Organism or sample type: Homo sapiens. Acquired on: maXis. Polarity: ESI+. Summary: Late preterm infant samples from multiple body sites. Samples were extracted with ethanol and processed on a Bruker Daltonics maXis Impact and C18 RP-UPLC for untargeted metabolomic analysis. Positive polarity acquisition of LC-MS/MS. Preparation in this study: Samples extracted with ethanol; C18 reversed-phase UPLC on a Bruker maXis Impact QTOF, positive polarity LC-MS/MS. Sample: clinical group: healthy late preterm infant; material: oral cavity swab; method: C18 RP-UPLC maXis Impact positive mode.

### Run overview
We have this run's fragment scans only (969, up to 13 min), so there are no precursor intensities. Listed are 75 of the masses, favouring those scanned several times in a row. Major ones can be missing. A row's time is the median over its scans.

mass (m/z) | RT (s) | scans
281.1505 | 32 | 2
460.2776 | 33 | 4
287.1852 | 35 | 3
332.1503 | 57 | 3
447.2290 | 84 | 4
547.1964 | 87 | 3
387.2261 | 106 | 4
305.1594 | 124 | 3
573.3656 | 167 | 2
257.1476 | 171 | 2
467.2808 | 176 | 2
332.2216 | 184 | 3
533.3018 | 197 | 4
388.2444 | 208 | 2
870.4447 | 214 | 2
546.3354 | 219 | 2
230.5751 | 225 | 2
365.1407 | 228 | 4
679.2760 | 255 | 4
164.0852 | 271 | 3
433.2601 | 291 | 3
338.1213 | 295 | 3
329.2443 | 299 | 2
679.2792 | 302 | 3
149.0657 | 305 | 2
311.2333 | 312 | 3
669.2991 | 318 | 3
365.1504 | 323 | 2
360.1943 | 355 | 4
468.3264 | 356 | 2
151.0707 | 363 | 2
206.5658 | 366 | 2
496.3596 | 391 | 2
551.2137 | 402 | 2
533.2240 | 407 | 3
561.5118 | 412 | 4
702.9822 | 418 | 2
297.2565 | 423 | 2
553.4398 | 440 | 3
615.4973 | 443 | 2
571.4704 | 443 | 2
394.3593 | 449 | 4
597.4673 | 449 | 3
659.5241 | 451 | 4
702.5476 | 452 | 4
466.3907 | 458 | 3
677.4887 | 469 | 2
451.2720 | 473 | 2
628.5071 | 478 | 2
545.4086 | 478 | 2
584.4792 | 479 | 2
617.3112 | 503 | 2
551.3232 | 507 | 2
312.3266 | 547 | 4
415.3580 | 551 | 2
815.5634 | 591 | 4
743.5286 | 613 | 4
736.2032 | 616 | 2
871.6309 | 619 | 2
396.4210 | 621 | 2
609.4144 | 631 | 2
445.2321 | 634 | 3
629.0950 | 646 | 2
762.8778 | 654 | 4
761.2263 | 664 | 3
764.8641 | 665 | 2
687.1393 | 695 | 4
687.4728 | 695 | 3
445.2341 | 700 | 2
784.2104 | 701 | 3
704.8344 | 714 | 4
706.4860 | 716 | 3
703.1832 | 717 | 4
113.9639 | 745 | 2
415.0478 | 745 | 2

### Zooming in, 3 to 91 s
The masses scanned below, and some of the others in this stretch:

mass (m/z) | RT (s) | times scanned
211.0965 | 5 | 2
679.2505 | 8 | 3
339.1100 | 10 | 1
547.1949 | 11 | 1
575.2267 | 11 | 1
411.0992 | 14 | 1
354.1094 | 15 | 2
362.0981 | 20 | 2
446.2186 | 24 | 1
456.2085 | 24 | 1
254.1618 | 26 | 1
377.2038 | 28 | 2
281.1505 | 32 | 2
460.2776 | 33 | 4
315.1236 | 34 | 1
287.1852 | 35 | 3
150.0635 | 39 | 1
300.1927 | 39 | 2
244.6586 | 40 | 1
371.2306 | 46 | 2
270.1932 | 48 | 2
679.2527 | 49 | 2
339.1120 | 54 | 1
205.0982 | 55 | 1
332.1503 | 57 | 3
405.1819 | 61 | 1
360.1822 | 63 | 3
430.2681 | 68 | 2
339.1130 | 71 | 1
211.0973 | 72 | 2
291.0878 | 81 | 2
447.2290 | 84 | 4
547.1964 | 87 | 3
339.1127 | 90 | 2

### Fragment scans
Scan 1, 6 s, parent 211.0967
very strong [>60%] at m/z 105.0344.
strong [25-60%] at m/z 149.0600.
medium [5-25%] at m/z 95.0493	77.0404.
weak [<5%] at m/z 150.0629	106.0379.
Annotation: Likely 2-(2-Hydroxyethoxy)ethyl benzoate, O=C(OCCOCCO)c1ccccc1 (C11H14O4, [M+H]+). Class: Benzene and substituted derivatives.
Annotated peaks:
m/z 149.0600 C9H9O2+ (loss of C2H6O2)
m/z 105.0344 C7H5O+ benzoyl
m/z 95.0493 C6H7O+
m/z 77.0404 C6H5+ phenyl
Possible structures for C11H14O4 [M+H]+ (probability):
2-(2-Hydroxyethoxy)ethyl benzoate, O=C(OCCOCCO)c1ccccc1: 0.75
other: 0.25

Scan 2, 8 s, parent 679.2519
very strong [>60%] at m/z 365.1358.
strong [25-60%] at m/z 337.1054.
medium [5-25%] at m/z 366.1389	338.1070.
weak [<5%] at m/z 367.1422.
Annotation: Candidate ion formulas, none certain: C29H43O18+, score 0.10. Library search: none.

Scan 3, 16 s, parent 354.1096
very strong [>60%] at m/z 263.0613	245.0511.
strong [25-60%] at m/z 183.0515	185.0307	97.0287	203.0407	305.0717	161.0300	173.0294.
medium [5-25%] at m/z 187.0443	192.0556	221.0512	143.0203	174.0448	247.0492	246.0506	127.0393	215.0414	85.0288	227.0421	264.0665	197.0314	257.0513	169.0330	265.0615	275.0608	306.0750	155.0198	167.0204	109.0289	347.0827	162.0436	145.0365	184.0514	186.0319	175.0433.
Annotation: Neutral losses: C6H10O5 to 192.0556, C6H12O6 to 174.0448. No confident formula. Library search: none.

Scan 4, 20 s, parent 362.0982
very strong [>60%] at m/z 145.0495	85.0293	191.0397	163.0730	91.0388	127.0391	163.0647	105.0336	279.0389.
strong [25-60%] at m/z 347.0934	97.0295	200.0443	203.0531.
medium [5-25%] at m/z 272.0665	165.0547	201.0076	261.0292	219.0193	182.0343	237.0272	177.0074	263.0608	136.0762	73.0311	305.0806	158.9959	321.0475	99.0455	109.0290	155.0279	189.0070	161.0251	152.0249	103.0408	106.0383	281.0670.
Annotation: Neutral losses: C6H10O5 to 200.0443, C6H12O6 to 182.0343. Low-mass fragments fit 91.0388 C3H7O3+, 85.0293 C4H5O2+. No confident formula. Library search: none.

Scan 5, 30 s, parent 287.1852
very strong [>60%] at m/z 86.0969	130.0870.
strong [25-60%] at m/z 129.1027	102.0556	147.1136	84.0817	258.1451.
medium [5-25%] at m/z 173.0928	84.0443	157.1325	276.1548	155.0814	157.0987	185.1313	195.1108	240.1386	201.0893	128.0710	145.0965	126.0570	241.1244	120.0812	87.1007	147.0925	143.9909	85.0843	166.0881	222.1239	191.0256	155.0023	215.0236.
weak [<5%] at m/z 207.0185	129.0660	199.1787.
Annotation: Low-mass fragments fit 86.0969 C5H12N+, 84.0817 C5H10N+. Possible markers: 86.0969 (leucine or isoleucine immonium), 84.0817 (lysine or pipecolate immonium). No confident formula. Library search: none.

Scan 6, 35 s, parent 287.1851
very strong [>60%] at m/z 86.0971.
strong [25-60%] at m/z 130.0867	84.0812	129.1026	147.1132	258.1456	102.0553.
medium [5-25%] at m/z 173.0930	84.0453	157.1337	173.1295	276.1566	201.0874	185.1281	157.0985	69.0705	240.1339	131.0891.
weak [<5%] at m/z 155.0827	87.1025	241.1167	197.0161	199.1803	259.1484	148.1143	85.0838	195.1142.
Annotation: Low-mass fragments fit 86.0971 C5H12N+, 84.0812 C5H10N+, 84.0453 C4H6NO+, 69.0705 C5H9+. Possible markers: 86.0971 (leucine or isoleucine immonium), 84.0812 (lysine or pipecolate immonium), 84.0453 (glutamate or glutamine fragment). No confident formula. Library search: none.

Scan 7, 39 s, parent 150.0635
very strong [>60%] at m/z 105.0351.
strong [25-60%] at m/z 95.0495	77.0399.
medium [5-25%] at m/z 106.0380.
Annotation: The ion is C9H9O2+. What was isolated is the M+1 isotope of that ion.

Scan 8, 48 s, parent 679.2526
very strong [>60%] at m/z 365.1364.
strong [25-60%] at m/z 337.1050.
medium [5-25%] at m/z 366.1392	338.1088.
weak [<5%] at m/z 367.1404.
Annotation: Candidate ion formulas, none certain: C38H40NaO10+, score 0.20. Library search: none.

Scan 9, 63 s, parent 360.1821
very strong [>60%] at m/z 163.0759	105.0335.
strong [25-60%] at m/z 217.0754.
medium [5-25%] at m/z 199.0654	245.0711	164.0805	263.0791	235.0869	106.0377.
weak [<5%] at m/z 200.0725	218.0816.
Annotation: Best ion formula, uncertain: C20H26NO5+. Class: Benzene and substituted derivatives.
Annotated peaks:
m/z 163.0759 C10H11O2+
m/z 105.0335 C7H5O+

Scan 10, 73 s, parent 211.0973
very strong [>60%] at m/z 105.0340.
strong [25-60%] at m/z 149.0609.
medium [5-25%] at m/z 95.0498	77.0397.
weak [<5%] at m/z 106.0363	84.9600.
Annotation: Likely 2-(2-Hydroxyethoxy)ethyl benzoate, O=C(OCCOCCO)c1ccccc1 (C11H14O4, [M+H]+). Class: Benzene and substituted derivatives.
Annotated peaks:
m/z 149.0609 C9H9O2+ (loss of C2H6O2)
m/z 105.0340 C7H5O+ benzoyl
m/z 95.0498 C6H7O+
m/z 77.0397 C6H5+ phenyl
Possible structures for C11H14O4 [M+H]+ (probability):
2-(2-Hydroxyethoxy)ethyl benzoate, O=C(OCCOCCO)c1ccccc1: 0.74
other: 0.26

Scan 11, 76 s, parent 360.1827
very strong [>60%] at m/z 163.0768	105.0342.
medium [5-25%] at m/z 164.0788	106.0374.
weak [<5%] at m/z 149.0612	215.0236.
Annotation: Tentatively Di(propylene glycol) dibenzoate, CC(COCC(C)OC(=O)c1ccccc1)OC(=O)c1ccccc1 (C20H22O5, [M+NH4]+). Class: Benzene and substituted derivatives.
Annotated peaks:
m/z 163.0768 C10H11O2+
m/z 105.0342 C7H5O+
Possible structures for C20H22O5 [M+NH4]+ (probability):
Di(propylene glycol) dibenzoate, CC(COCC(C)OC(=O)c1ccccc1)OC(=O)c1ccccc1: 0.63
2-(2-benzoyloxypropoxy)propyl benzoate, CC(COC(=O)c1ccccc1)OCC(C)OC(=O)c1ccccc1: 0.14
2-(1-benzoyloxypropan-2-yloxy)propyl benzoate, CC(COC(=O)c1ccccc1)OC(C)COC(=O)c1ccccc1: 0.06
3-(3-benzoyloxypropoxy)propyl benzoate, O=C(OCCCOCCCOC(=O)c1ccccc1)c1ccccc1: 0.04
other: 0.13

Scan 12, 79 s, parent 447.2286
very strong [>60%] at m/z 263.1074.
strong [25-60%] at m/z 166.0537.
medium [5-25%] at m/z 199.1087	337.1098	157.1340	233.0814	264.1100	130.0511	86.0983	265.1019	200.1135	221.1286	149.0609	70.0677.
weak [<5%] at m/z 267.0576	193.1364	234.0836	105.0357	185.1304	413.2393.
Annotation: Reads as magnesium adduct ion (MgC15H36N4O8Na+).

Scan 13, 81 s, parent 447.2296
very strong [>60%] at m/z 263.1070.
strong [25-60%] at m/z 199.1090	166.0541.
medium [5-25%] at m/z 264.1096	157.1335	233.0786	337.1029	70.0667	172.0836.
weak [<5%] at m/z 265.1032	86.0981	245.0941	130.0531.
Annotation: Reads as magnesium adduct ion (MgC15H36N4O8Na+).

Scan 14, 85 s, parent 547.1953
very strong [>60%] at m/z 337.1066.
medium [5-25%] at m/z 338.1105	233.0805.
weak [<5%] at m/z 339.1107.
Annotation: Candidate ion formulas, none certain: C26H31N2O11+, score 0.09. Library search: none.

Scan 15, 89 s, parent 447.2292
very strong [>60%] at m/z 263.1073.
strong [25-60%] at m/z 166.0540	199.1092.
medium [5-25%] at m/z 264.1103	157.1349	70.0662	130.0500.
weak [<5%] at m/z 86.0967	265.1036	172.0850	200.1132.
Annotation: Reads as magnesium adduct ion (MgC15H36N4O8Na+).

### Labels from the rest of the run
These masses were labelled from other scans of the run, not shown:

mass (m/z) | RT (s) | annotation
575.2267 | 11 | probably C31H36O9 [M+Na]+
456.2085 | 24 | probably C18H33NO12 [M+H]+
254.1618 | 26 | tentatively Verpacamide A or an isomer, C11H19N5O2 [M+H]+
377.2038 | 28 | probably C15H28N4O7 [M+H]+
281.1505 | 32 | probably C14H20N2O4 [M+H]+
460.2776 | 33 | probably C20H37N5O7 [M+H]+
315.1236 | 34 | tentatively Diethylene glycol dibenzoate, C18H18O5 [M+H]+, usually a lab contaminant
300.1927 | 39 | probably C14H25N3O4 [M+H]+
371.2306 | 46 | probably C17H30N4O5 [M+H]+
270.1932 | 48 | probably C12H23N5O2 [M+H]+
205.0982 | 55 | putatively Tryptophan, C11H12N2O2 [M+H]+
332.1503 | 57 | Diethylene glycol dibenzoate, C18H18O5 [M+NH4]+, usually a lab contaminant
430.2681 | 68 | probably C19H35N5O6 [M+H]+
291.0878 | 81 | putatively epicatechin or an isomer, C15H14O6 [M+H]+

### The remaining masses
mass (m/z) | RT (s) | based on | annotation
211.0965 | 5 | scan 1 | likely 2-(2-Hydroxyethoxy)ethyl benzoate, C11H14O4 [M+H]+, usually a lab contaminant
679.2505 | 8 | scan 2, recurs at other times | unassigned (perhaps background, or a peak's tail)
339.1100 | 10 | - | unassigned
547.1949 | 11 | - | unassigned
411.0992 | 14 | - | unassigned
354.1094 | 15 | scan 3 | unassigned
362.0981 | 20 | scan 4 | unassigned
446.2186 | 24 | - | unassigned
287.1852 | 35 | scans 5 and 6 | unassigned
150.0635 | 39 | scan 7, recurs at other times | perhaps an isotope peak of C9H9O2+ (perhaps background, or a peak's tail)
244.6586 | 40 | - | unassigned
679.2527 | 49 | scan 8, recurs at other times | unassigned (perhaps background, or a peak's tail)
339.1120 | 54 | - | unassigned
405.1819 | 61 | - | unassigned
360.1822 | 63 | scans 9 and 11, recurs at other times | tentatively Di(propylene glycol) dibenzoate, C20H22O5 [M+NH4]+, usually a lab contaminant (perhaps background, or a peak's tail)
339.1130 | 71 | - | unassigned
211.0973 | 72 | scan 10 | likely 2-(2-Hydroxyethoxy)ethyl benzoate, C11H14O4 [M+H]+, usually a lab contaminant
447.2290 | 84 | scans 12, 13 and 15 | probably a magnesium adduct ion
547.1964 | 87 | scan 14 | unassigned
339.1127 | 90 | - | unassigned